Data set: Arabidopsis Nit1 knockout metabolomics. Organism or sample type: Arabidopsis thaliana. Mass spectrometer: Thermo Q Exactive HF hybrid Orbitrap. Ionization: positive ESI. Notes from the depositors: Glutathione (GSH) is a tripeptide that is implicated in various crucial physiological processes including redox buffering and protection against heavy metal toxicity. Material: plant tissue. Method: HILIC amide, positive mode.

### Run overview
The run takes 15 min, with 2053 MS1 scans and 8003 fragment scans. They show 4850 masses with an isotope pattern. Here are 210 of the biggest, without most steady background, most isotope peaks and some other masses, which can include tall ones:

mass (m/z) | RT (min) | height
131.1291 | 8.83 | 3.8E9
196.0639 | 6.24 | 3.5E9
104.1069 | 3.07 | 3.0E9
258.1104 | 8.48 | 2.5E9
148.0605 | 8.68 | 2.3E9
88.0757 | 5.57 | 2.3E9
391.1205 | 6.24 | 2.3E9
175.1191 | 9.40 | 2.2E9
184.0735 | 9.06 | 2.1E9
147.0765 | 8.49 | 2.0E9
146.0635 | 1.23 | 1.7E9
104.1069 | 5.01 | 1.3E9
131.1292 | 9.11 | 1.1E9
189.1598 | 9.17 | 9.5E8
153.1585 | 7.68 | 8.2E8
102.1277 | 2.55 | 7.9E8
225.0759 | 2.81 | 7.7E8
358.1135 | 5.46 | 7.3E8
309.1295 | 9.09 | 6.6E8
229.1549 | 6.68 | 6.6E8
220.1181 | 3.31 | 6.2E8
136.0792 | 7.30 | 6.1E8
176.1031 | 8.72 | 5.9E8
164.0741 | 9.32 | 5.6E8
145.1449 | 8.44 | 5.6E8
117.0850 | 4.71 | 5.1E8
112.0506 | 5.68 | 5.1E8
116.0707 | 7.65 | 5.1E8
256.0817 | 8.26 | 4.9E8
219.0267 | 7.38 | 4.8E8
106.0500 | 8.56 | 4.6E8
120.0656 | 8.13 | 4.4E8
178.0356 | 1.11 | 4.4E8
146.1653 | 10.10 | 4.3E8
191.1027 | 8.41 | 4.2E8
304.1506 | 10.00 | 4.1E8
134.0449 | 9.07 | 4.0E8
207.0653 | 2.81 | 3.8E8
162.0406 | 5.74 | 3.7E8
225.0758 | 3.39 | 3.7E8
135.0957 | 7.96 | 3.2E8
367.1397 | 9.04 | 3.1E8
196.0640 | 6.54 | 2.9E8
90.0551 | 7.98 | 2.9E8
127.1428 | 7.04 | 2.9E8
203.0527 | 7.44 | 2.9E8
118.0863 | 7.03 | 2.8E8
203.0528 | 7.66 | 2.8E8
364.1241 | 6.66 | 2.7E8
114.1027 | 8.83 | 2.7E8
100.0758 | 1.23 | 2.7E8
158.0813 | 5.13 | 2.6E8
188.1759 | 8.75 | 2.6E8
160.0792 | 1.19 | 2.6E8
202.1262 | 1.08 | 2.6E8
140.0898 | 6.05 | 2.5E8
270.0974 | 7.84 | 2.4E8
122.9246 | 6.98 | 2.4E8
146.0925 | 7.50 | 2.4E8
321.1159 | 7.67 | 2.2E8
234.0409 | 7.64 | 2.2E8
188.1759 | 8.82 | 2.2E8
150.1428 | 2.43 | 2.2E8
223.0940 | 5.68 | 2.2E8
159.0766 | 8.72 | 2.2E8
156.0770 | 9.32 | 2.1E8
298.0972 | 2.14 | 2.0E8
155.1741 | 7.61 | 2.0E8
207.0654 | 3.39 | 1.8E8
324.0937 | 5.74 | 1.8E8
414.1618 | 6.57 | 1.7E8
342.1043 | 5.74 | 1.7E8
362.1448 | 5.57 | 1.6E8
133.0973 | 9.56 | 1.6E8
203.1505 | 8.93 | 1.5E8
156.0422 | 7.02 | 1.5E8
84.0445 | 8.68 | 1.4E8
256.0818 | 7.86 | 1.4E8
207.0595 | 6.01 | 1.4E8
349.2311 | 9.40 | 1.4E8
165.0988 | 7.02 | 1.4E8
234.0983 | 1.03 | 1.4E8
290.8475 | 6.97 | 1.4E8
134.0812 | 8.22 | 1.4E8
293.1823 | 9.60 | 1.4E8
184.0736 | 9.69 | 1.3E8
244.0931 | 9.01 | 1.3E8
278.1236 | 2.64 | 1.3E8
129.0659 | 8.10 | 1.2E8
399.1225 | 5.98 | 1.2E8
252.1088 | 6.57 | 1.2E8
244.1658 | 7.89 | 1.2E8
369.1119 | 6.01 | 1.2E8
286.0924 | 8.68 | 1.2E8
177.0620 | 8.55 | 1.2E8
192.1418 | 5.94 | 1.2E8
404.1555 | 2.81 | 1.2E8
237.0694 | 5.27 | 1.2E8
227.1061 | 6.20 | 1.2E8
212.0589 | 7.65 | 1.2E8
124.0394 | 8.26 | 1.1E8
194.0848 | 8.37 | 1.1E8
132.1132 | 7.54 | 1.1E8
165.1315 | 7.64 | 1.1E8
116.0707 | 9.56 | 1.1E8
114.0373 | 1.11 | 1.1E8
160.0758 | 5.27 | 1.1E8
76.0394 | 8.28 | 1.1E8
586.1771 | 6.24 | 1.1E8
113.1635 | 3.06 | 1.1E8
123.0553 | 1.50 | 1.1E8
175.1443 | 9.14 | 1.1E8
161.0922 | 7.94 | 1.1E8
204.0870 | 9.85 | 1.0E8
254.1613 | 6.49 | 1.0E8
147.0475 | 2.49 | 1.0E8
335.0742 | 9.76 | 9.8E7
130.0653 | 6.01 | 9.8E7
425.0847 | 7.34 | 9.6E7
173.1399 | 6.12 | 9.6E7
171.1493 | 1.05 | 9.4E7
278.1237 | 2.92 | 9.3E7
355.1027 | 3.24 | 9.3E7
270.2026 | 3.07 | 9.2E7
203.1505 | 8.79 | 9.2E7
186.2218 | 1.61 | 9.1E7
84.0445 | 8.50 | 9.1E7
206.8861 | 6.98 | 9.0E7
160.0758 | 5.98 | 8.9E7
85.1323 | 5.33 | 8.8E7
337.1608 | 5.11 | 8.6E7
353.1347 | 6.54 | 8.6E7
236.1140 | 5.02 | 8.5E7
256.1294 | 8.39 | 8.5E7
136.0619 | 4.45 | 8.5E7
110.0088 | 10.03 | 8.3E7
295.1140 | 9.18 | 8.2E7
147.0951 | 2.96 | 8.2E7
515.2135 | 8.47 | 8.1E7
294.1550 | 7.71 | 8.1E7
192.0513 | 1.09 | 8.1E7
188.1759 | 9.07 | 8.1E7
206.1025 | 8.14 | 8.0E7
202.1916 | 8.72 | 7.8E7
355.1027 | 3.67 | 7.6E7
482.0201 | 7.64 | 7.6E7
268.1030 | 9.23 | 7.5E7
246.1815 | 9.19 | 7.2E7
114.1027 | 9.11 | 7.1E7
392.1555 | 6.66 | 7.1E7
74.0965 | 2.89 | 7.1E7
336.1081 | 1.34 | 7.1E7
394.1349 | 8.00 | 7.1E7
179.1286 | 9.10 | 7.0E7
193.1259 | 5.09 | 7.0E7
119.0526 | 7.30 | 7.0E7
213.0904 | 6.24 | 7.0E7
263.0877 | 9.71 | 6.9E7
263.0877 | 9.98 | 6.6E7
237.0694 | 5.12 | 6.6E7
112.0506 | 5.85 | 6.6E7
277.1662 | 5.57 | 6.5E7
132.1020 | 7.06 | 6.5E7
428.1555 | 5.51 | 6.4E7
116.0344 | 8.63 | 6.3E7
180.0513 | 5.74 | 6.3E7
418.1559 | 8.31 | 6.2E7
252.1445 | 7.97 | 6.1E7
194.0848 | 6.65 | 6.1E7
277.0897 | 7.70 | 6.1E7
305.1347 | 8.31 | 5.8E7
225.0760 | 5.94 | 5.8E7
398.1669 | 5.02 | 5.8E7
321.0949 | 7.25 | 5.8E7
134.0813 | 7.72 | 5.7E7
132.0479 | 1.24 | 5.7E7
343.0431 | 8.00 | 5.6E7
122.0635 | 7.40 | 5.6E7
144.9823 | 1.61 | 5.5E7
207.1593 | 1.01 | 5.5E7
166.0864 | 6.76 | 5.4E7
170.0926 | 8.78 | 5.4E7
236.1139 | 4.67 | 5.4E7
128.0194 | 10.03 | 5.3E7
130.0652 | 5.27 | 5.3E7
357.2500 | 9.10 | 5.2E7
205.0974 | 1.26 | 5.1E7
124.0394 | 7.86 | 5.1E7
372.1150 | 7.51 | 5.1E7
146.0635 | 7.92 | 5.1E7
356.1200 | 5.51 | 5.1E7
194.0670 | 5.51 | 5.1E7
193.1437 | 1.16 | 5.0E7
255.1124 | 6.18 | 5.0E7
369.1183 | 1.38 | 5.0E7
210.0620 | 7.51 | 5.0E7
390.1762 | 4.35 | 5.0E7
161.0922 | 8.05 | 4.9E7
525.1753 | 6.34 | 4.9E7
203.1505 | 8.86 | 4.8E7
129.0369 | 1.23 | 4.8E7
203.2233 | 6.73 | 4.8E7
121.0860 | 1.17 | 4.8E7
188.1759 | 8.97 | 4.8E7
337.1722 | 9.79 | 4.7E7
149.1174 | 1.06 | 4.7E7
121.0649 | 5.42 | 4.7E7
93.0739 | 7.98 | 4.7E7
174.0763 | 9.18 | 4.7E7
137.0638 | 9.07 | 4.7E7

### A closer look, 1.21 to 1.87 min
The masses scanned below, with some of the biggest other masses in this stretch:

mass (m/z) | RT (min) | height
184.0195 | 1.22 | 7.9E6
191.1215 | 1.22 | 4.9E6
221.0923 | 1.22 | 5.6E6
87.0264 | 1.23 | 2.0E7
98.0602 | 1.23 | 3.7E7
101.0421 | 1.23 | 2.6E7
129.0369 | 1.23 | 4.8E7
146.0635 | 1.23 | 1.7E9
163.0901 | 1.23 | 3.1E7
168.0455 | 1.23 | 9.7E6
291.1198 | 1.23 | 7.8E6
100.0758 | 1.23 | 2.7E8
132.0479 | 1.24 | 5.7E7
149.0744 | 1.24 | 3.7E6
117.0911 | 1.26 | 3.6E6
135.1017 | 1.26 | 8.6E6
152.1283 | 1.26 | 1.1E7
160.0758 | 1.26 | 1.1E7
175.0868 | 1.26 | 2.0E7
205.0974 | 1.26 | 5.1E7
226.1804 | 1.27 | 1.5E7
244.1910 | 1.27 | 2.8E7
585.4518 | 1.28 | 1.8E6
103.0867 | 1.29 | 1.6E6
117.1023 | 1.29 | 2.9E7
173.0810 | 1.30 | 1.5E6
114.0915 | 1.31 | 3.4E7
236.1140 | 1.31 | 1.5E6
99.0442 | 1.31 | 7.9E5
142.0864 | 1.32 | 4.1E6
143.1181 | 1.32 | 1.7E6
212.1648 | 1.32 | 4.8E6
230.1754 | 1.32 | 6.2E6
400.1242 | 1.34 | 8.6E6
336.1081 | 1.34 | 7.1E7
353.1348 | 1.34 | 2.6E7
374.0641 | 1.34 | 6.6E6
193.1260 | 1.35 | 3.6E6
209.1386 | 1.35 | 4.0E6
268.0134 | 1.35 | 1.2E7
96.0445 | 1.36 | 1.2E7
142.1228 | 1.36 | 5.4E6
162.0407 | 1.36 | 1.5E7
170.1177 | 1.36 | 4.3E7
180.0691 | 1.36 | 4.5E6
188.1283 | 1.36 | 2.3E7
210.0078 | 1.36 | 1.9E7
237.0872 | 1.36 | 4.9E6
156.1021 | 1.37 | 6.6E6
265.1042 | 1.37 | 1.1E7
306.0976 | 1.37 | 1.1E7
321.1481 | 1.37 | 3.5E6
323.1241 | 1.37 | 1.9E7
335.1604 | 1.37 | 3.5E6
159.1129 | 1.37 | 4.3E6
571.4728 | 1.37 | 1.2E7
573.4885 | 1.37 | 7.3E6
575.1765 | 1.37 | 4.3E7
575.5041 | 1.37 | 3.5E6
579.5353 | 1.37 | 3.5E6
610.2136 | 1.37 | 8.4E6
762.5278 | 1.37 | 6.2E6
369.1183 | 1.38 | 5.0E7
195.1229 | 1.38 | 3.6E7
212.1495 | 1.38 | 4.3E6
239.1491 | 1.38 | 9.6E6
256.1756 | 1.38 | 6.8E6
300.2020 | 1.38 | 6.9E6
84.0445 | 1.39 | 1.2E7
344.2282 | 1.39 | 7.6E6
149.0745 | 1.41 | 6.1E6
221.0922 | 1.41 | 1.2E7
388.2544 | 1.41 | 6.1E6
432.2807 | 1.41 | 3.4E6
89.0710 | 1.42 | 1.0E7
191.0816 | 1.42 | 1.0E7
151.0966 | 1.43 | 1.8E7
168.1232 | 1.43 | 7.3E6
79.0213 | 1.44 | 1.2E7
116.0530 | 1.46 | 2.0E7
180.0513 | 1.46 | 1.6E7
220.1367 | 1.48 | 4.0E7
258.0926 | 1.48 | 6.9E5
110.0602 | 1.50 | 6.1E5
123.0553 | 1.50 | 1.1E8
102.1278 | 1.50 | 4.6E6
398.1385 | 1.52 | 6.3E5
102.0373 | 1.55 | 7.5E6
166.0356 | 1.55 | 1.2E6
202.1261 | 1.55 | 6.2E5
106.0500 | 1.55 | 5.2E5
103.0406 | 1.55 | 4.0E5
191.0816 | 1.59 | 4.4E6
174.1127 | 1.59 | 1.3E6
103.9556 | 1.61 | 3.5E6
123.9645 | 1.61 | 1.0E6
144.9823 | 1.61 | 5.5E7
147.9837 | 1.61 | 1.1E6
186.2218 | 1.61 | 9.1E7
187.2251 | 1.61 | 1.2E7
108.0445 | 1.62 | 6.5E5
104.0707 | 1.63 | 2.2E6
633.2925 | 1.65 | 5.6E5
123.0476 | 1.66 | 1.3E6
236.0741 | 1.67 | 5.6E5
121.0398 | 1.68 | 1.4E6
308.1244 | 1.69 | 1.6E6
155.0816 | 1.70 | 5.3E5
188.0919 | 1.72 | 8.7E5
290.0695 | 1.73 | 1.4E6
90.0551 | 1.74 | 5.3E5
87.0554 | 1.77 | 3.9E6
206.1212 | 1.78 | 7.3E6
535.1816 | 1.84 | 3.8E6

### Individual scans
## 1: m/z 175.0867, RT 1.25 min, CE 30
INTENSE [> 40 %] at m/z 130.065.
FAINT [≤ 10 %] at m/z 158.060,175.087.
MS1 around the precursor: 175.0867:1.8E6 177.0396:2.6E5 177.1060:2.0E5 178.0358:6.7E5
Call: Ion C10H11N2O+, likely [M+H]+ of C10H10N2O; structure open. (p = 0.99). Likely class: Indoles and derivatives.
Assigned peaks: m/z 130.065 C9H8N+ loss of CH3NO; m/z 158.060 C10H8NO+ loss of NH3; m/z 175.087 C10H11N2O+ (precursor)

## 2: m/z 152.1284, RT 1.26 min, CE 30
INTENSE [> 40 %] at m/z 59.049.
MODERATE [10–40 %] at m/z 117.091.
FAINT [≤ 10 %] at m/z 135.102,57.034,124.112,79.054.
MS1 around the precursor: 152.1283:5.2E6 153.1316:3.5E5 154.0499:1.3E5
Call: Ion C6H18NO3+, likely [M+NH4]+ of C6H14O3; structure open. (p = 0.92). Likely class: Organooxygen compounds.
Ranked candidates for C6H14O3 [M+NH4]+: poly(propylene glycol) macromolecule, CC(O)COC(C)CO: 0.12; 1,1'-oxydi-2-propanol, CC(O)COCC(C)O: 0.12; 3-(3-hydroxypropoxy)propan-1-ol, OCCCOCCCO: 0.04; not listed: 0.72
Assigned peaks: m/z 59.049 C3H7O+; m/z 117.091 C6H13O2+ loss of H2O + NH3

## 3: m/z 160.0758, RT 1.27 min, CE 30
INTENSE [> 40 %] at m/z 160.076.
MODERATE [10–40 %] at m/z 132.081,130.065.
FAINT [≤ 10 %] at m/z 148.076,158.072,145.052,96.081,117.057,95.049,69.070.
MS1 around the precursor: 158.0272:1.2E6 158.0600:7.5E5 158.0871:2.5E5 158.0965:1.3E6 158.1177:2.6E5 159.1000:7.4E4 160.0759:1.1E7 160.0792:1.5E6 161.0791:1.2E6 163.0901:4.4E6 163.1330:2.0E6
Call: The ion is C10H10NO+. (p = 1.00). Likely class: Indoles and derivatives.
Assigned peaks: m/z 95.049 C6H7O+ loss of C4H3N; m/z 117.057 C8H7N+•; m/z 130.065 C9H8N+ loss of CH2O; m/z 132.081 C9H10N+ loss of CO; m/z 145.052 C9H7NO+•

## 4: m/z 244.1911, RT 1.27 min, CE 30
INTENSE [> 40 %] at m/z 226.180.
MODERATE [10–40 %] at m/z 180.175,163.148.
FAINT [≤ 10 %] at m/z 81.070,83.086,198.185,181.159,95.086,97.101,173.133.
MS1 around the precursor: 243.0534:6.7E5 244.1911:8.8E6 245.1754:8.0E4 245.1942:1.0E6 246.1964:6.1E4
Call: Ion C13H26NO3+, likely [M+H]+ of C13H25NO3; structure open. (p = 0.99). Likely class: Fatty Acyls.
Ranked candidates for C13H25NO3 [M+H]+: 13-amino-13-oxotridecanoic acid, NC(=O)CCCCCCCCCCCC(=O)O (in silico): 0.21; not listed: 0.79
Assigned peaks: m/z 81.070 C6H9+ loss of C7H17NO3; m/z 83.086 C6H11+ loss of C7H15NO3; m/z 95.086 C7H11+ loss of C6H15NO3; m/z 97.101 C7H13+ loss of C6H13NO3; m/z 163.148 C12H19+; m/z 173.133 C13H17+; m/z 180.175 C12H22N+ loss of CH2O2 + H2O; m/z 181.159 C12H21O+ loss of CH5NO2; m/z 198.185 C12H24NO+ loss of CH2O2; m/z 226.180 C13H24NO2+ loss of H2O

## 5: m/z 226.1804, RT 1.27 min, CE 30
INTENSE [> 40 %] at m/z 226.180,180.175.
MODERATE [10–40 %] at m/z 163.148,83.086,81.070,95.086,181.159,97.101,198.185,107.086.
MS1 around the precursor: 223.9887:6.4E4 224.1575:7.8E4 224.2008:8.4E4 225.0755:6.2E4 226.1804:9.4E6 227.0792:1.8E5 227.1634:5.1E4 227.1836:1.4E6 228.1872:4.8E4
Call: Elutes with scan 4, and the two masses fit one molecule, C13H25NO3, as [M+H]+ there and [M+H-H2O]+ here. So this ion is probably C13H24NO2+.
Assigned peaks: m/z 81.070 C6H9+ loss of C7H15NO2; m/z 83.086 C6H11+ loss of C7H13NO2; m/z 95.086 C7H11+ loss of C6H13NO2; m/z 97.101 C7H13+ loss of C6H11NO2; m/z 107.086 C8H11+ loss of C5H13NO2; m/z 163.148 C12H19+ loss of CH5NO2; m/z 180.175 C12H22N+ loss of CH2O2; m/z 181.159 C12H21O+ loss of CH3NO; m/z 198.185 C12H24NO+ loss of CO; m/z 226.180 C13H24NO2+ (precursor)

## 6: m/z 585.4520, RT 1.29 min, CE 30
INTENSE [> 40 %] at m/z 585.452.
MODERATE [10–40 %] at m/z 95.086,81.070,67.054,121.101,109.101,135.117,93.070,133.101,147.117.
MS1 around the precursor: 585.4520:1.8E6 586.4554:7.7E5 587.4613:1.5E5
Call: The ion is C37H61O5+. (p = 0.97).
Assigned peaks: m/z 67.054 C5H7+; m/z 81.070 C6H9+; m/z 93.070 C7H9+; m/z 95.086 C7H11+; m/z 109.101 C8H13+; m/z 121.101 C9H13+; m/z 133.101 C10H13+; m/z 135.117 C10H15+; m/z 147.117 C11H15+; m/z 585.452 C37H61O5+ (precursor)

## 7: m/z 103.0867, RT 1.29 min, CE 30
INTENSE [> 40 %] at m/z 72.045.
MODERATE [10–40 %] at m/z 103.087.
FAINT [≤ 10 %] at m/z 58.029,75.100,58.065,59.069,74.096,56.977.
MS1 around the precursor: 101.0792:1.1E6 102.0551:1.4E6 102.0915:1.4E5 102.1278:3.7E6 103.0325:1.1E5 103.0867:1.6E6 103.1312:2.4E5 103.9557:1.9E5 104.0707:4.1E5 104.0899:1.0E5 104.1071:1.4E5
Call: Ion C4H11N2O+, likely [M+H]+ of C4H10N2O; structure open. (p = 0.99). Likely class: Organic carbonic acids and derivatives.
Ranked candidates for C4H10N2O [M+H]+: Trimethylurea, CNC(=O)N(C)C: 0.22; not listed: 0.78
Assigned peaks: m/z 58.029 C2H4NO+ loss of C2H7N; m/z 72.045 C3H6NO+ loss of CH5N; m/z 103.087 C4H11N2O+ (precursor)

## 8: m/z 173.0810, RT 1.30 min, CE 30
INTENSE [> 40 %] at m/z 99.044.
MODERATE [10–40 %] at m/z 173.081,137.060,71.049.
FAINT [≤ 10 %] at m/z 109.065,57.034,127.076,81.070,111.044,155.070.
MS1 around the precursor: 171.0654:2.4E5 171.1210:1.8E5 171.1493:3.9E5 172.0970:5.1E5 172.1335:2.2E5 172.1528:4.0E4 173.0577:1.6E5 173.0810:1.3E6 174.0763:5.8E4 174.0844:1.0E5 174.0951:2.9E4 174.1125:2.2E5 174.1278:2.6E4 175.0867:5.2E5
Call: The ion is C8H13O4+. (p = 1.00).
Assigned peaks: m/z 57.034 C3H5O+ loss of C5H8O3; m/z 71.049 C4H7O+ loss of C4H6O3; m/z 99.044 C5H7O2+ loss of C3H6O2; m/z 109.065 C7H9O+ loss of CH2O2 + H2O; m/z 127.076 C7H11O2+ loss of CH2O2; m/z 137.060 C8H9O2+ loss of 2 H2O; m/z 173.081 C8H13O4+ (precursor)

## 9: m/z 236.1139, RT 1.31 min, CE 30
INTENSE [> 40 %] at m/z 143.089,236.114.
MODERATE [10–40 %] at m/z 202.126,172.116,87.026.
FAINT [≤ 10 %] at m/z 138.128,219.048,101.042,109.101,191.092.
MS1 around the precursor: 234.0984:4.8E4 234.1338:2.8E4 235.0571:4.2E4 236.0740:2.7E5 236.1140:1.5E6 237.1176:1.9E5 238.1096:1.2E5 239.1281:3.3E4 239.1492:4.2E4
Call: Ion C10H22NOS2+, likely [M+H]+ of C10H21NOS2; structure open. (p = 0.74).
Ranked candidates for C10H21NOS2 [M+H]+: 9-[(methylthio)nonyl]thiohydroximic acid, CSCCCCCCCCC(S)=NO: 0.07; C[S+]([O-])CCCCCCCCNC=S (in silico): 0.04; not listed: 0.89
Assigned peaks: m/z 87.026 C4H7S+ loss of C6H15NOS; m/z 101.042 C5H9S+ loss of C5H13NOS; m/z 109.101 C8H13+; m/z 138.128 C9H16N+; m/z 143.089 C8H15S+ loss of C2H7NOS; m/z 172.116 C9H18NS+ loss of CH4OS; m/z 191.092 C9H19S2+ loss of CH3NO; m/z 202.126 C10H20NOS+ loss of H2S; m/z 236.114 C10H22NOS2+ (precursor)

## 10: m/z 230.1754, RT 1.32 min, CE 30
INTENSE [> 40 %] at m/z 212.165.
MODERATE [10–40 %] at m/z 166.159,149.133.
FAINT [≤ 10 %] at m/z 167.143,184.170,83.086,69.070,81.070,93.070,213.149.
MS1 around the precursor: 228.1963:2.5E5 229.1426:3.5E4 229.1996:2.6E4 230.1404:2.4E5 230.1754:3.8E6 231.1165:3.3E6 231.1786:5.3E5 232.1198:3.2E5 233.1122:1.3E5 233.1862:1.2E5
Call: Ion C12H24NO3+, likely [M+H]+ of C12H23NO3; structure open. (p = 0.98). Likely class: Fatty Acyls.
Ranked candidates for C12H23NO3 [M+H]+: 12-amino-12-oxododecanoic acid, NC(=O)CCCCCCCCCCC(=O)O (in silico): 0.21; not listed: 0.79
Assigned peaks: m/z 69.070 C5H9+ loss of C7H15NO3; m/z 81.070 C6H9+ loss of C6H15NO3; m/z 83.086 C6H11+ loss of C6H13NO3; m/z 149.133 C11H17+; m/z 166.159 C11H20N+ loss of CH2O2 + H2O; m/z 167.143 C11H19O+ loss of CH5NO2; m/z 184.170 C11H22NO+ loss of CH2O2; m/z 212.165 C12H22NO2+ loss of H2O

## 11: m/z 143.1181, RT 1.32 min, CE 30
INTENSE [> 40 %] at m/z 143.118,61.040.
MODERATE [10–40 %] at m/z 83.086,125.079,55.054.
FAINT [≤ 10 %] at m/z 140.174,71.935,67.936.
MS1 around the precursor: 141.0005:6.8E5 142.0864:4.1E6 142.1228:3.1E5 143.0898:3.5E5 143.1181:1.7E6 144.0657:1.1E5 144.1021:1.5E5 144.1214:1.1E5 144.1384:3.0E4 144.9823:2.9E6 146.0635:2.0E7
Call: Ion C7H15N2O+, likely [M+H]+ of C7H14N2O; structure open. (p = 0.94).
Ranked candidates for C7H14N2O [M+H]+: cyclohexylurea, NC(=O)NC1CCCCC1: 0.38; not listed: 0.62
Assigned peaks: m/z 55.054 C4H7+ loss of C3H8N2O; m/z 83.086 C6H11+ loss of CH4N2O; m/z 143.118 C7H15N2O+ (precursor)

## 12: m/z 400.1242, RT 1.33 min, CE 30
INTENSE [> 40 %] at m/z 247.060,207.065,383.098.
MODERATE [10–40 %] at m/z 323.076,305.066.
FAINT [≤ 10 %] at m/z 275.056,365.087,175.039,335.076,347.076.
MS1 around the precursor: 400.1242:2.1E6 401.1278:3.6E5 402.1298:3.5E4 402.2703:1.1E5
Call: Ion C17H22NO10+, likely [M+NH4]+ of C17H18O10; structure open. (p = 0.93).
Assigned peaks: m/z 175.039 C10H7O3+; m/z 207.065 C11H11O4+ loss of C6H11NO6; m/z 247.060 C13H11O5+ loss of C4H11NO5; m/z 275.056 C14H11O6+; m/z 305.066 C15H13O7+; m/z 323.076 C15H15O8+ loss of C2H7NO2; m/z 335.076 C16H15O8+; m/z 347.076 C17H15O8+ loss of 2 H2O + NH3; m/z 365.087 C17H17O9+ loss of H2O + NH3; m/z 383.098 C17H19O10+ loss of NH3

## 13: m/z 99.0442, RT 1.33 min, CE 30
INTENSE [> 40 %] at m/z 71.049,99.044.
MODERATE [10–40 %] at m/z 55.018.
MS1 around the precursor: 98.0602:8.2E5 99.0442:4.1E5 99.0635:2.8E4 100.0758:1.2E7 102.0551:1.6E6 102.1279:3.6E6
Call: Comes out with scan 8, which has this ion among its fragments, so it may be a piece broken off in the ion source. Without that clue: The ion is C5H7O2+. (p = 1.00).
Assigned peaks: m/z 55.018 C3H3O+ loss of C2H4O; m/z 71.049 C4H7O+ loss of CO; m/z 99.044 C5H7O2+ (precursor)

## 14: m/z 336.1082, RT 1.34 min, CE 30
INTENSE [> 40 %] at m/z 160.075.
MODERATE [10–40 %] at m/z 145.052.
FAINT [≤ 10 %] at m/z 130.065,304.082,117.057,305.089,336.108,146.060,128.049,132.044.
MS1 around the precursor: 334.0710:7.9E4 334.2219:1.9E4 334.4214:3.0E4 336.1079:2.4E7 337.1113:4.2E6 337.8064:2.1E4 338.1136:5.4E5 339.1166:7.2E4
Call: Tentatively COn1cc(CC2(O)C(=O)OC3C(O)COC32O)c2ccccc21 or a related isomer (C16H17NO7, [M+H]+). (p = 0.55).
Assigned peaks: m/z 130.065 C9H8N+; m/z 145.052 C9H7NO+•; m/z 160.075 C10H10NO+ loss of C6H8O6; m/z 336.108 C16H18NO7+ (precursor)

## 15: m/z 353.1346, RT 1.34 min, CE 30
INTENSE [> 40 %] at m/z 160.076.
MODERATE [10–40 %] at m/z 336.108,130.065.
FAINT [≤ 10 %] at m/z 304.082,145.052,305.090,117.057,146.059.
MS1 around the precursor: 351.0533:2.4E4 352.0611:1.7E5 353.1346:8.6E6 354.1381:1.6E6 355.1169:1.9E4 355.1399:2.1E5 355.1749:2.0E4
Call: Comes out with scan 14, and together they fit one molecule, C16H17NO7, as [M+H]+ there and [M+NH4]+ here. That would make the ion C16H21N2O7+.
Assigned peaks: m/z 130.065 C9H8N+; m/z 160.076 C10H10NO+ loss of C6H11NO6; m/z 304.082 C15H14NO6+; m/z 336.108 C16H18NO7+ loss of NH3

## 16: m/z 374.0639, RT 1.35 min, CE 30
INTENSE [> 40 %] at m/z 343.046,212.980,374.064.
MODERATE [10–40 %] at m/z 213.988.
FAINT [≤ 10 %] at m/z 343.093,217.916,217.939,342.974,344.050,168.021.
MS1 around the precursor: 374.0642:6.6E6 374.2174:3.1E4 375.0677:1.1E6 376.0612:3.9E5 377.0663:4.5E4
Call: Appears at about the same time as scan 14, and together they fit one molecule, C16H17NO7, as [M+H]+ there and [M+K]+ here. So this ion is probably C16H17KNO7+.
Assigned peaks: m/z 212.980 C6H6KO6+ loss of C10H11NO; m/z 343.046 C15H14KNO6+•; m/z 374.064 C16H17KNO7+ (precursor)

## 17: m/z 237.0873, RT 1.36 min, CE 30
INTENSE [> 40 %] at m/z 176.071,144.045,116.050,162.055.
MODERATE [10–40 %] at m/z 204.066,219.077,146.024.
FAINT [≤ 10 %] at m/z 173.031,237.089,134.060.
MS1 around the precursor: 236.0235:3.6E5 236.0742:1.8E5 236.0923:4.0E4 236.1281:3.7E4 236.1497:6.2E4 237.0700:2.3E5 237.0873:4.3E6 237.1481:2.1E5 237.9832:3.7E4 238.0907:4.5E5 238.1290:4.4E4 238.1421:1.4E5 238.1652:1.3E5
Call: Ion C11H13N2O4+, likely [M+H]+ of C11H12N2O4; structure open. (p = 0.98).
Ranked candidates for C11H12N2O4 [M+H]+: 2-[(3S)-2,3-dihydroxy-4-methoxyindol-3-yl]acetamide, COc1cccc2c1C(O)(CC(N)=O)C(O)=N2: 0.18; CON1C(=O)C(O)(CC(N)=O)c2ccccc21 (in silico): 0.06; not listed: 0.76
Assigned peaks: m/z 116.050 C8H6N+ loss of C3H7NO4; m/z 144.045 C9H6NO+ loss of C2H7NO3; m/z 162.055 C9H8NO2+ loss of C2H5NO2; m/z 176.071 C10H10NO2+ loss of CH3NO2; m/z 219.077 C11H11N2O3+ loss of H2O; m/z 237.089 C11H13N2O4+ (precursor)

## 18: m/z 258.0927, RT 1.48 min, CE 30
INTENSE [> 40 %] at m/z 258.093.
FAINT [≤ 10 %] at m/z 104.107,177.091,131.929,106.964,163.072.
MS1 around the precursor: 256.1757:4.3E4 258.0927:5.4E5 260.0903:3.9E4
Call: The ion is C10H21KNO2S+. This ion alone may not settle the call. (p = 0.90).
Assigned peaks: m/z 104.107 C5H14NO+ loss of C5H7KOS; m/z 258.093 C10H21KNO2S+ (precursor)

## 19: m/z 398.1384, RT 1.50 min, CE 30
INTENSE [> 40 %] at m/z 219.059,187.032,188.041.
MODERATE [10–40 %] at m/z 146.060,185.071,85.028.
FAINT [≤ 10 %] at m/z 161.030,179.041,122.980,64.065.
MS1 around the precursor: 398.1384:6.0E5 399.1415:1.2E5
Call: Ion C17H24N3O6S+, likely [M+NH4]+ of C17H20N2O6S; structure open. (p = 0.81).
Assigned peaks: m/z 85.028 C4H5O2+; m/z 146.060 C9H8NO+; m/z 185.071 C11H9N2O+; m/z 187.032 C10H7N2S+; m/z 188.041 C10H8N2S+•; m/z 219.059 C11H11N2OS+ loss of C6H13NO5

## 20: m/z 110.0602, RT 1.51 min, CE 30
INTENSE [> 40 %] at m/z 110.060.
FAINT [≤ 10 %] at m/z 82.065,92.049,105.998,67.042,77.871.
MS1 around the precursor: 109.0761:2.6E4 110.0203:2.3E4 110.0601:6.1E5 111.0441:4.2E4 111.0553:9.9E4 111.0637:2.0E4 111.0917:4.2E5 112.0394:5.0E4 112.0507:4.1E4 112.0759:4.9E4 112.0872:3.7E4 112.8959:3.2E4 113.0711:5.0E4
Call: The ion is C6H8NO+. (p = 0.99).
Ranked candidates for C6H7NO [M+H]+: 6-Methyl-3-hydroxypyridine, Cc1ccc(O)cn1: 0.14; Cn1cccc1C=O: 0.07; 3-Hydroxy-2-methylpyridine, Cc1ncccc1O: 0.04; not listed: 0.75
Assigned peaks: m/z 82.065 C5H8N+ loss of CO; m/z 92.049 C6H6N+ loss of H2O; m/z 110.060 C6H8NO+ (precursor)

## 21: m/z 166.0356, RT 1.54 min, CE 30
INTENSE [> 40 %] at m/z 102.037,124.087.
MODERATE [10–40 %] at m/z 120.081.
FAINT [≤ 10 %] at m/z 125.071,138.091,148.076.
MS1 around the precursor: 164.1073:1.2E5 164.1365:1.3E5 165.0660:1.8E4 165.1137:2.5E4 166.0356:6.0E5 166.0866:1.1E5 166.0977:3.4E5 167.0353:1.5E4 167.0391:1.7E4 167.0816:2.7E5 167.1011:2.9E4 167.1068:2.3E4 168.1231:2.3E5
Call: Tentative composition C5H12NOS2+. (p = 0.57).
Ranked candidates for C5H11NOS2 [M+H]+: 4-methylsulfinylbutanethioamide, CS(=O)CCCC(N)=S: 0.19; N-[3-[(R)-methylsulfinyl]propyl]methanethioamide, CS(=O)CCCNC=S: 0.04; CCCNC(=S)[S+](C)[O-] (in silico): 0.03; not listed: 0.74
Assigned peaks: m/z 102.037 C4H8NS+ loss of CH4OS

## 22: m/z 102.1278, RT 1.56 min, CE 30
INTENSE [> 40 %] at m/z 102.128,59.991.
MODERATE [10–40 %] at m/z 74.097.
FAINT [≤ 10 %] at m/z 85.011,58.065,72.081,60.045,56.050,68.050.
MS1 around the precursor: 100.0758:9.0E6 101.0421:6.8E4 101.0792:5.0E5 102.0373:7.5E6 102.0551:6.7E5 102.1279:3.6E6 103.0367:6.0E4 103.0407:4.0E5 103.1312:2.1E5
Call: The ion is C6H16N+. The spectrum may be mixed.

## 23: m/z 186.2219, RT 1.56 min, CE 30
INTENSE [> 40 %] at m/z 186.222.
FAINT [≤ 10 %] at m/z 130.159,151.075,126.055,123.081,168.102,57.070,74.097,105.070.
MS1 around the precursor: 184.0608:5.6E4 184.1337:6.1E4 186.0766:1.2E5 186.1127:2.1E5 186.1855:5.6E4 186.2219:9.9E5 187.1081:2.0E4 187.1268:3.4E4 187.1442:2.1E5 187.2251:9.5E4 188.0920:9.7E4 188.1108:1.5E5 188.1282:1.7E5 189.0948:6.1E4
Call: The ion is C12H28N+.

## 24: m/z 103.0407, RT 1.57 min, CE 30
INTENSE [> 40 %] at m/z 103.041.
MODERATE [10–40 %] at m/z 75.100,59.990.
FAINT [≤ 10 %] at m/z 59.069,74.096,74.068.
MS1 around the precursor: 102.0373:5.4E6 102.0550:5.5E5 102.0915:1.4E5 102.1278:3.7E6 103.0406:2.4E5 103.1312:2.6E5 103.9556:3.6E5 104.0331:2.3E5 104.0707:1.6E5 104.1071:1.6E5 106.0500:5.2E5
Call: The ion is C4H8NS+. The selected precursor is its M+1 isotope peak. The spectrum may be mixed.

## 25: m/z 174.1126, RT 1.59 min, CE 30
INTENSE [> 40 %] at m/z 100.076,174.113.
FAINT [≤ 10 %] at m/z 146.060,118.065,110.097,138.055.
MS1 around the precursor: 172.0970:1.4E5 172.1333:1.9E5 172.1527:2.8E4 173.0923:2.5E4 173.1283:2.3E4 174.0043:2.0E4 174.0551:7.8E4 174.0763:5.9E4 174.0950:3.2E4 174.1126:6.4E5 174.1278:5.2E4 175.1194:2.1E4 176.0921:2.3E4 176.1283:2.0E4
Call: Ion C8H16NO3+, likely [M+H]+ of C8H15NO3; structure open. (p = 0.89).
Assigned peaks: m/z 100.076 C5H10NO+ loss of C3H6O2; m/z 174.113 C8H16NO3+ (precursor)

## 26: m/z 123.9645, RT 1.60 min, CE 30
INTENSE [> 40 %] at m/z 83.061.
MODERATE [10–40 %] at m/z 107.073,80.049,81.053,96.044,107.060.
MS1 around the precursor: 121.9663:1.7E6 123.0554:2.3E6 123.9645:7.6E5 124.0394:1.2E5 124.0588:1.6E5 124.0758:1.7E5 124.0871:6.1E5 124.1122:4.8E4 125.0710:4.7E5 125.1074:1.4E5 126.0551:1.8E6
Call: Unknown. The spectrum may be mixed.

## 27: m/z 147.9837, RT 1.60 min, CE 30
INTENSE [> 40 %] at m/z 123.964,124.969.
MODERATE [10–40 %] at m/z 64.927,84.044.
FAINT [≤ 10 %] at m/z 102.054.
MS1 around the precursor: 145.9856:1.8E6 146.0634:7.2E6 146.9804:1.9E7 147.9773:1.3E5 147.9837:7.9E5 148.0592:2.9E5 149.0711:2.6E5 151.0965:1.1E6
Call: Likely inorganic or metal-containing ion. (p = 0.80)

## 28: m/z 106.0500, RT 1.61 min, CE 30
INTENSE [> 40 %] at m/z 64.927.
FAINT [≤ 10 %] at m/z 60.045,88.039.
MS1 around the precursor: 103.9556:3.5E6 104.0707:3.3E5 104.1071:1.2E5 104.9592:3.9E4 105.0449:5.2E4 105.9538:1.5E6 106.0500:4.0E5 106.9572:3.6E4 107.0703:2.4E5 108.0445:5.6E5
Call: The ion is C3H8NO3+. Much of the strong signal is not assigned to this ion. The spectrum may be mixed.

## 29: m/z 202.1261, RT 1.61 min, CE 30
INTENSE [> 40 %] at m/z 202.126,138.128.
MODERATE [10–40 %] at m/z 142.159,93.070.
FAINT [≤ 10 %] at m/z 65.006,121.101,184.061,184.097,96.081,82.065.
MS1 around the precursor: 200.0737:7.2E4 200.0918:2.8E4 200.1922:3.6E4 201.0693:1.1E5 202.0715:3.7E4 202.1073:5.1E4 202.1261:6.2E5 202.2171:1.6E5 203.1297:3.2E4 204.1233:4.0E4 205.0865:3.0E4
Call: Tentatively 9-methanesulfinylnonanenitrile, C[S+]([O-])CCCCCCCCC#N (C10H19NOS, [M+H]+). (p = 0.57). Likely class: Sulfoxides.
Ranked candidates for C10H19NOS [M+H]+: 9-methanesulfinylnonanenitrile, C[S+]([O-])CCCCCCCCC#N: 0.57; not listed: 0.43
Assigned peaks: m/z 65.006 CH5OS+ loss of C9H15N; m/z 82.065 C5H8N+ loss of C5H12OS; m/z 93.070 C7H9+; m/z 96.081 C6H10N+ loss of C4H10OS; m/z 121.101 C9H13+; m/z 138.128 C9H16N+ loss of CH4OS; m/z 142.159 C9H20N+ loss of COS; m/z 202.126 C10H20NOS+ (precursor)

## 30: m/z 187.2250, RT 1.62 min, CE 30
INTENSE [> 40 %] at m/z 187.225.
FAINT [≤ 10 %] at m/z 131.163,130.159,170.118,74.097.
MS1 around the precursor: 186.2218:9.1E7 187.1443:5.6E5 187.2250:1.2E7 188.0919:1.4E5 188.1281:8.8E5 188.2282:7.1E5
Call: The ion is C12H28N+. The selected precursor is its M+1 isotope peak.

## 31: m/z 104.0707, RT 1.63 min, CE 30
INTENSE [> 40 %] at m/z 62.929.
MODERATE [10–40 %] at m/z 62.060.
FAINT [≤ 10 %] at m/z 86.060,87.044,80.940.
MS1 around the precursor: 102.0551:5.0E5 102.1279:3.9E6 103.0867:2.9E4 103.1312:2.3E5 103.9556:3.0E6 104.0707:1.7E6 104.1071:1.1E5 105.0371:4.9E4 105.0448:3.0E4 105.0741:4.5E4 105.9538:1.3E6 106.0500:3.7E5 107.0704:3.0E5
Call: The ion is C4H10NO2+. This ion alone may not settle the call. Much of the strong signal is not assigned to this ion. The spectrum may be mixed.

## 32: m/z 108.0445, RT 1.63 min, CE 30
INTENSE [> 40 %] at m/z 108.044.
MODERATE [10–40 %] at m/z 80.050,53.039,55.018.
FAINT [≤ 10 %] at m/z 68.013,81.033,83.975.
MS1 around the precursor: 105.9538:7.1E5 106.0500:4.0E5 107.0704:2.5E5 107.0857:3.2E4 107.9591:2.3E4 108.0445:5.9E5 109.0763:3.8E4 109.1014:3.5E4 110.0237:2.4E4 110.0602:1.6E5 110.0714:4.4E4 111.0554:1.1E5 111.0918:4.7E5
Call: Tentative composition C6H6NO+. (p = 0.86).
Assigned peaks: m/z 53.039 C4H5+ loss of C2HNO; m/z 55.018 C3H3O+ loss of C3H3N; m/z 68.013 C3H2NO+ loss of C3H4; m/z 80.050 C5H6N+ loss of CO; m/z 81.033 C5H5O+ loss of HCN; m/z 108.044 C6H6NO+ (precursor)

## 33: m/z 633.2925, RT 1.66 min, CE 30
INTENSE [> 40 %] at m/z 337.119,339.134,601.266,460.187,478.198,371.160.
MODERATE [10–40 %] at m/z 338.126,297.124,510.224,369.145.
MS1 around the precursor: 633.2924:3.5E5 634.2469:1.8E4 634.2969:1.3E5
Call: Tentatively C=CC1=C(C)C(Cc2[nH]c(C3c4[nH]c(CC5NC(=O)C(C)=C5CCO)c(C)c4C(=O)C3C(=O)OC)c(CCC(=O)O)c2C)NC1=O (C34H40N4O8, [M+H]+). (p = 0.67). Likely class: Tetrapyrroles and derivatives.
Ranked candidates for C34H40N4O8 [M+H]+: C=CC1=C(C)C(Cc2[nH]c(C3c4[nH]c(CC5NC(=O)C(C)=C5CCO)c(C)c4C(=O)C3C(=O)OC)c(CCC(=O)O)c2C)NC1=O: 0.67; not listed: 0.33
Assigned peaks: m/z 297.124 C17H17N2O3+; m/z 337.119 C19H17N2O4+; m/z 338.126 C19H18N2O4+•; m/z 339.134 C19H19N2O4+; m/z 369.145 C20H21N2O5+; m/z 371.160 C20H23N2O5+; m/z 460.187 C26H26N3O5+ loss of C8H15NO3; m/z 478.198 C26H28N3O6+ loss of C8H13NO2; m/z 510.224 C27H32N3O7+ loss of C7H9NO; m/z 601.266 C33H37N4O7+ loss of CH4O

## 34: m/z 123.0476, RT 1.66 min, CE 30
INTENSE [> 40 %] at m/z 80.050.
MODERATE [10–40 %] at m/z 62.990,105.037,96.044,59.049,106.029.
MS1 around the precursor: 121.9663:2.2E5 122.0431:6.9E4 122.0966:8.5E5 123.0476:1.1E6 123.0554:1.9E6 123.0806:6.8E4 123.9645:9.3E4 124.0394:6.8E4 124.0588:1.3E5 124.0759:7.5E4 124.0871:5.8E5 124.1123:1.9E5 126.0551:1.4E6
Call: Mass differences fit H2O to 105.037. Low-mass fragments fit 59.049 C3H7O+. The spectrum may be mixed.

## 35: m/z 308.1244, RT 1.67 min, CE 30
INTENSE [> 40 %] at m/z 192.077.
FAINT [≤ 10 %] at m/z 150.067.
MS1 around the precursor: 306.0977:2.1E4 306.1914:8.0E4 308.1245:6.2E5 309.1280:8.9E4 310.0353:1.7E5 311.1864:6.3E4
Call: Ion C14H18N3O5+, likely [M+H]+ of C14H17N3O5; structure open. (p = 1.00). Likely class: Pyrimidine nucleosides.
Ranked candidates for C14H17N3O5 [M+H]+: CC(=O)Cc1cnc2ccn(C3CC(O)C(CO)O3)c(=O)n12: 0.46; CC(=O)Cc1cn2c(=O)n(C3CC(O)C(CO)O3)ccc2n1 (in silico): 0.05; not listed: 0.49
Assigned peaks: m/z 192.077 C9H10N3O2+ loss of C5H8O3

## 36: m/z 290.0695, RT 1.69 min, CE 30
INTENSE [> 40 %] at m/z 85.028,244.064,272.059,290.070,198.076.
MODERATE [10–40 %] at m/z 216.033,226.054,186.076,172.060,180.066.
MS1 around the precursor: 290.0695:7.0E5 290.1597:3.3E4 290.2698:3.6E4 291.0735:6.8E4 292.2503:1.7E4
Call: Ion C11H16NO6S+, likely [M+H]+ of C11H15NO6S; structure open. (p = 0.88). Likely class: Carboxylic acids and derivatives.
Assigned peaks: m/z 85.028 C4H5O2+; m/z 172.060 C7H10NO4+ loss of C4H6O2S; m/z 180.066 C9H10NO3+ loss of C2H6O3S; m/z 186.076 C8H12NO4+ loss of C3H4O2S; m/z 198.076 C9H12NO4+ loss of C2H4O2S; m/z 216.033 C8H10NO4S+ loss of C3H6O2; m/z 226.054 C10H12NO3S+ loss of CH2O2 + H2O; m/z 244.064 C10H14NO4S+ loss of CH2O2; m/z 272.059 C11H14NO5S+ loss of H2O; m/z 290.070 C11H16NO6S+ (precursor)

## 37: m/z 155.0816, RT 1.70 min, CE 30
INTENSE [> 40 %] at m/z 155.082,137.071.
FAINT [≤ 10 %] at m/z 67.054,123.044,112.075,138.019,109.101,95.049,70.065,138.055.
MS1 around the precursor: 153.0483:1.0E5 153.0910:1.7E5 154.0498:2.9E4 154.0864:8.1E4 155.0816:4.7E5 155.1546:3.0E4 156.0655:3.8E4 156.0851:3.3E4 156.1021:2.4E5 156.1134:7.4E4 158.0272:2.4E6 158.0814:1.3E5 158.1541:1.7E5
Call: Ion C7H11N2O2+, likely [M+H]+ of C7H10N2O2; structure open. (p = 0.86).
Assigned peaks: m/z 67.054 C5H7+ loss of C2H4N2O2; m/z 112.075 C6H10NO+ loss of HNCO; m/z 137.071 C7H9N2O+ loss of H2O; m/z 155.082 C7H11N2O2+ (precursor)

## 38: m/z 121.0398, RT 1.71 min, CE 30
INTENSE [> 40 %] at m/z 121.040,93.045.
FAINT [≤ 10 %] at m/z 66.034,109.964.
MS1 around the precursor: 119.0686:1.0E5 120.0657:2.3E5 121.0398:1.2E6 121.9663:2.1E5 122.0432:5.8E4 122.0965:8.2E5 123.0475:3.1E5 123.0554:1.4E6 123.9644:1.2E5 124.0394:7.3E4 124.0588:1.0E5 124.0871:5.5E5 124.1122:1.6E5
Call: Ion C6H5N2O+, likely [M+H]+ of C6H4N2O; structure open. (p = 0.90).
Assigned peaks: m/z 66.034 C4H4N+ loss of C2HNO; m/z 93.045 C5H5N2+ loss of CO; m/z 121.040 C6H5N2O+ (precursor)

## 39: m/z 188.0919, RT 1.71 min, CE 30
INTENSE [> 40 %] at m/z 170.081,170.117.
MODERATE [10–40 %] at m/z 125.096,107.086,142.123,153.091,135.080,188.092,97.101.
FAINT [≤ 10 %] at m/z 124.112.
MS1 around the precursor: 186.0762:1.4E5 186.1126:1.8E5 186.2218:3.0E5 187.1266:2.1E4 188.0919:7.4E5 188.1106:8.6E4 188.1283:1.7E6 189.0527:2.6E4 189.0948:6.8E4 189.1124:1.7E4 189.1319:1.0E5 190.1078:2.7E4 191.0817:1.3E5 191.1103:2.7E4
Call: Tentatively 4-morpholin-4-yl-4-oxobutanoic acid, O=C(O)CCC(=O)N1CCOCC1 (C8H13NO4, [M+H]+). The spectrum may be mixed.

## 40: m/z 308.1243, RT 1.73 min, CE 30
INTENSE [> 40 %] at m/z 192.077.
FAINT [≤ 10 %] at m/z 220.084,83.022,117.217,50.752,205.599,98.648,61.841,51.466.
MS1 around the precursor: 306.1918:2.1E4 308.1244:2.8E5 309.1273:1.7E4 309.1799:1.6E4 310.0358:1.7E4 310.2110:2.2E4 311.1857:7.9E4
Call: The ion is C14H18N3O5+. This scan alone may not settle the call. (p = 0.96).
Assigned peaks: m/z 192.077 C9H10N3O2+ loss of C5H8O3

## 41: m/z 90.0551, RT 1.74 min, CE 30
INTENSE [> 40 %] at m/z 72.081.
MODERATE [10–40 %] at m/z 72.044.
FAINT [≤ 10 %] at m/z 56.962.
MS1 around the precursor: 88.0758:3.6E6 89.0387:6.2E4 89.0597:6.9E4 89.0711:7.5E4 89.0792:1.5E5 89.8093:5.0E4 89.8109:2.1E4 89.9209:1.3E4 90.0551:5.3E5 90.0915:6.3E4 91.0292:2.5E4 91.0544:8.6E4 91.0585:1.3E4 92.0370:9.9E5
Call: Tentative composition C3H8NO2+. Much of the strong signal is not assigned to this ion.

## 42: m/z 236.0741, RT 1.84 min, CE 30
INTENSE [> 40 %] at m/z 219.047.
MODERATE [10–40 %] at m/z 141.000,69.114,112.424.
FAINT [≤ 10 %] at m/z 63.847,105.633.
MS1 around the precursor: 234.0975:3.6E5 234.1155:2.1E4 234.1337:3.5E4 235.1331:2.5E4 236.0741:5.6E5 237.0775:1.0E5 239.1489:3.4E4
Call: Diphenylsulfone, O=S(=O)(c1ccccc1)c1ccccc1; C12H10O2S, [M+NH4]+. No standard was run. (p = 0.95). Likely class: Benzene and substituted derivatives.
Ranked candidates for C12H10O2S [M+NH4]+: Diphenylsulfone, O=S(=O)(c1ccccc1)c1ccccc1: 0.95; not listed: 0.05
Assigned peaks: m/z 141.000 C6H5O2S+ from *S(=O)(=O)c1ccccc1; m/z 219.047 C12H11O2S+ loss of NH3

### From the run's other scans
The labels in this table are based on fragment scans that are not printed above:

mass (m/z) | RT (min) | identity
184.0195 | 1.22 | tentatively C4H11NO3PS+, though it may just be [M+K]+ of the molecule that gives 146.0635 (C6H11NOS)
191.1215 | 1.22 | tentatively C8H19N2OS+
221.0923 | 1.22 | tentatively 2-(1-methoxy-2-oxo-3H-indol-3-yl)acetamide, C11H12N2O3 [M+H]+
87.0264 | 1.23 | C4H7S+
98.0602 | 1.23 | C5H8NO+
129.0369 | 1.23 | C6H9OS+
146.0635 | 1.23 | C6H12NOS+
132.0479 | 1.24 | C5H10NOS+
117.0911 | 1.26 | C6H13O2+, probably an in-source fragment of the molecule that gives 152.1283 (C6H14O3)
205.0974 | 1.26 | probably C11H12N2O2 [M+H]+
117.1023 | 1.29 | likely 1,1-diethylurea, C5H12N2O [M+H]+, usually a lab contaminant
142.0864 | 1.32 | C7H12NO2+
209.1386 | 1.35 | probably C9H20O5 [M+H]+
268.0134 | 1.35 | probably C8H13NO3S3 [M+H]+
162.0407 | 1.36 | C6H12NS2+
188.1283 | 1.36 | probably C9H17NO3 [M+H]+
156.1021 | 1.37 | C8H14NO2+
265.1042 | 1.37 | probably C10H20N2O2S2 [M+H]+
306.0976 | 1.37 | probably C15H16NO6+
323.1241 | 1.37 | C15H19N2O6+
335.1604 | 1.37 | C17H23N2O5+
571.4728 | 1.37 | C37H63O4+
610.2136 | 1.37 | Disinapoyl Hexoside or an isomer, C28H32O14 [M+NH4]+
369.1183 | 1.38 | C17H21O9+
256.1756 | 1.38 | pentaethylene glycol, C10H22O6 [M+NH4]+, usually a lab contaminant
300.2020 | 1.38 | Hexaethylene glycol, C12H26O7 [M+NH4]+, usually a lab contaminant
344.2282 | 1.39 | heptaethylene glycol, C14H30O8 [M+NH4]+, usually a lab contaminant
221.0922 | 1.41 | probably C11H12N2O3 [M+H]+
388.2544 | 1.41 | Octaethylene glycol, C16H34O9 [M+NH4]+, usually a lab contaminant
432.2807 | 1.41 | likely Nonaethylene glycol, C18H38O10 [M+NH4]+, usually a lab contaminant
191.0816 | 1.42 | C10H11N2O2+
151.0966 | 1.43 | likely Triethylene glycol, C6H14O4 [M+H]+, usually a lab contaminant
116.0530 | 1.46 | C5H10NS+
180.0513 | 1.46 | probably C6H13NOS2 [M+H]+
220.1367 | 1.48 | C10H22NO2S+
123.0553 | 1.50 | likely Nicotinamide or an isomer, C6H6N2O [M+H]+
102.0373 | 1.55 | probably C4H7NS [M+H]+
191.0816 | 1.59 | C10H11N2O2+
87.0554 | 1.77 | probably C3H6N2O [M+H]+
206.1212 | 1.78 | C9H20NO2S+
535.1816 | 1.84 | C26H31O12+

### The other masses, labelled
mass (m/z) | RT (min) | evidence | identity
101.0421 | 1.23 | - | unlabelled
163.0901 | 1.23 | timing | probably [M+NH4]+ of the molecule that gives 146.0635 (C6H11NOS)
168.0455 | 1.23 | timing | probably [M+Na]+ of the molecule that gives 146.0635 (C6H11NOS)
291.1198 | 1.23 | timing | probably [2M+H]+ of the molecule that gives 146.0635 (C6H11NOS)
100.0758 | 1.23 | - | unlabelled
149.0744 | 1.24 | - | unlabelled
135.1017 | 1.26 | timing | probably [M+H]+ of the molecule that gives 152.1283 (C6H14O3)
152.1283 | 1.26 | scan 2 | probably C6H14O3 [M+NH4]+
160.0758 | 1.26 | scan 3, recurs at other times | C10H10NO+ (perhaps background, or a peak's tail)
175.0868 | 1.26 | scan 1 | probably C10H10N2O [M+H]+
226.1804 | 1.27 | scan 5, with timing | probably [M+H-H2O]+ of the molecule that gives 244.1910 (C13H25NO3)
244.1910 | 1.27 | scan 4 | probably C13H25NO3 [M+H]+
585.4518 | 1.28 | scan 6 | C37H61O5+
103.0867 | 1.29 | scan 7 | probably C4H10N2O [M+H]+
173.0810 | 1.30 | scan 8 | C8H13O4+
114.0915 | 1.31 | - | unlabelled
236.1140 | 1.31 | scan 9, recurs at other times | probably C10H21NOS2 [M+H]+ (perhaps background, or a peak's tail)
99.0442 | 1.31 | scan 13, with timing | C5H7O2+, probably an in-source fragment of the molecule that gives 173.0810 (C8H13O4+)
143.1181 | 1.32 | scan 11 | probably C7H14N2O [M+H]+
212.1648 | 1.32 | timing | probably [M+H-H2O]+ of the molecule that gives 230.1754 (C12H23NO3)
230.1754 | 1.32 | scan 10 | probably C12H23NO3 [M+H]+
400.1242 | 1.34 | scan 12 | probably C17H18O10 [M+NH4]+
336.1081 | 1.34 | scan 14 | tentatively COn1cc(CC2(O)C(=O)OC3C(O)COC32O)c2ccccc21 or an isomer, C16H17NO7 [M+H]+
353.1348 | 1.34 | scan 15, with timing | probably [M+NH4]+ of the molecule that gives 336.1081 (tentatively COn1cc(CC2(O)C(=O)OC3C(O)COC32O)c2ccccc21 or an isomer)
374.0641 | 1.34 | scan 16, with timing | probably [M+K]+ of the molecule that gives 336.1081 (tentatively COn1cc(CC2(O)C(=O)OC3C(O)COC32O)c2ccccc21 or an isomer)
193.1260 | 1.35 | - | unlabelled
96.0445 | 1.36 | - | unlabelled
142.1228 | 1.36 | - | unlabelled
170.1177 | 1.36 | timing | probably [M+H-H2O]+ of the molecule that gives 188.1283 (C9H17NO3)
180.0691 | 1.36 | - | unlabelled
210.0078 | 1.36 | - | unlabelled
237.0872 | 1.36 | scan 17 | probably C11H12N2O4 [M+H]+
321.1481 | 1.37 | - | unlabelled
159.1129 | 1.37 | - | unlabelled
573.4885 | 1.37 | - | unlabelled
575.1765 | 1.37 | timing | probably [M+H-H2O]+ of the molecule that gives 610.2136 (Disinapoyl Hexoside or an isomer)
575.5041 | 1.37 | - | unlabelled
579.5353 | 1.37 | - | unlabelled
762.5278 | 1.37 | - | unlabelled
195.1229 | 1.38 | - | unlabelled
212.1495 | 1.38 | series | probably an ethoxylated polymer, one of a series with steps of C2H4O
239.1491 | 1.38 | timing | probably [M+H]+ of the molecule that gives 256.1756 (pentaethylene glycol), usually a lab contaminant
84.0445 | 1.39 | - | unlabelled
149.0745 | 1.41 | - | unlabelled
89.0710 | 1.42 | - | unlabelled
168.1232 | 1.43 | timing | probably [M+NH4]+ of the molecule that gives 151.0966 (likely Triethylene glycol), usually a lab contaminant
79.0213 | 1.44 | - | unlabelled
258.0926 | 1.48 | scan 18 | probably C10H21KNO2S+
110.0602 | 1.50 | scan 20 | C6H8NO+
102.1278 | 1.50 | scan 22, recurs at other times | probably C6H16N+ (the spectrum may be mixed) (perhaps background, or a peak's tail)
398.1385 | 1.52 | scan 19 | probably C17H20N2O6S [M+NH4]+
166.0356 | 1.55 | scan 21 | tentatively C5H12NOS2+
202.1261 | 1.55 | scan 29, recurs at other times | tentatively 9-methanesulfinylnonanenitrile, C10H19NOS [M+H]+ (perhaps background, or a peak's tail)
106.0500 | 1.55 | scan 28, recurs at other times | probably C3H8NO3+ (the spectrum may be mixed) (perhaps background, or a peak's tail)
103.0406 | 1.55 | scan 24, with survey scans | probably an isotope peak of 102.0373
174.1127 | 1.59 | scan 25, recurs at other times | probably C8H15NO3 [M+H]+ (perhaps background, or a peak's tail)
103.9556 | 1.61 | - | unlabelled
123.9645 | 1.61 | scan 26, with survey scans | probably an isotope peak of 121.9663
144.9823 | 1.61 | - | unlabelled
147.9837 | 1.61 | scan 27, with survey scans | probably an isotope peak of 144.9823
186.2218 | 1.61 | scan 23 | probably C12H28N+
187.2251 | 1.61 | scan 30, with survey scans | probably an isotope peak of 186.2218
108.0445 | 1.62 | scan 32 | tentatively C6H6NO+
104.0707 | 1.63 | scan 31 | probably C4H10NO2+ (the spectrum may be mixed)
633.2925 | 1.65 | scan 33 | tentatively C=CC1=C(C)C(Cc2[nH]c(C3c4[nH]c(CC5NC(=O)C(C)=C5CCO)c(C)c4C(=O)C3C(=O)OC)c(CCC(=O)O)c2C)NC1=O, C34H40N4O8 [M+H]+
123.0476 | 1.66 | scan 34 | unlabelled
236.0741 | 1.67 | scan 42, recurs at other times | Diphenylsulfone, C12H10O2S [M+NH4]+, usually a lab contaminant (perhaps background, or a peak's tail)
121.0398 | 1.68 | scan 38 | probably C6H4N2O [M+H]+
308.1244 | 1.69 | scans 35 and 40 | probably C14H17N3O5 [M+H]+
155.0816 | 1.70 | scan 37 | probably C7H10N2O2 [M+H]+
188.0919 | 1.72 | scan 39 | tentatively 4-morpholin-4-yl-4-oxobutanoic acid, C8H13NO4 [M+H]+ (the spectrum may be mixed)
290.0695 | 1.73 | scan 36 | probably C11H15NO6S [M+H]+
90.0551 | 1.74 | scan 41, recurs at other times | tentatively C3H8NO2+ (the spectrum may be mixed) (perhaps background, or a peak's tail)

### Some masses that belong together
- At 1.23 min, 4 masses probably come from one molecule, C6H11NOS: 146.0635 [M+H]+, 168.0455 [M+Na]+, 163.0901 [M+NH4]+ and 291.1198 [2M+H]+.
- At 1.26 min, 3 masses probably come from one molecule, C6H14O3: 152.1283 [M+NH4]+, 135.1017 [M+H]+ and 117.0911 fragment.
- At 1.27 min, 2 masses probably come from one molecule, C13H25NO3: 244.1910 [M+H]+ and 226.1804 [M+H-H2O]+.
- At 1.32 min, 2 masses probably come from one molecule, C12H23NO3: 230.1754 [M+H]+ and 212.1648 [M+H-H2O]+.
- At 1.34 min, 3 masses probably come from one molecule, tentatively COn1cc(CC2(O)C(=O)OC3C(O)COC32O)c2ccccc21 or an isomer (C16H17NO7): 336.1081 [M+H]+, 353.1348 [M+NH4]+ and 374.0641 [M+K]+.
- At 1.36 min, 2 masses probably come from one molecule, C9H17NO3: 188.1283 [M+H]+ and 170.1177 [M+H-H2O]+.
- At 1.37 min, 2 masses probably come from one molecule, Disinapoyl Hexoside or an isomer (C28H32O14): 610.2136 [M+NH4]+ and 575.1765 [M+H-H2O]+.
- At 1.38 min, 2 masses probably come from one molecule, pentaethylene glycol (C10H22O6), usually a lab contaminant: 256.1756 [M+NH4]+ and 239.1491 [M+H]+.
- At 1.43 min, 2 masses probably come from one molecule, likely Triethylene glycol (C6H14O4), usually a lab contaminant: 151.0966 [M+H]+ and 168.1232 [M+NH4]+.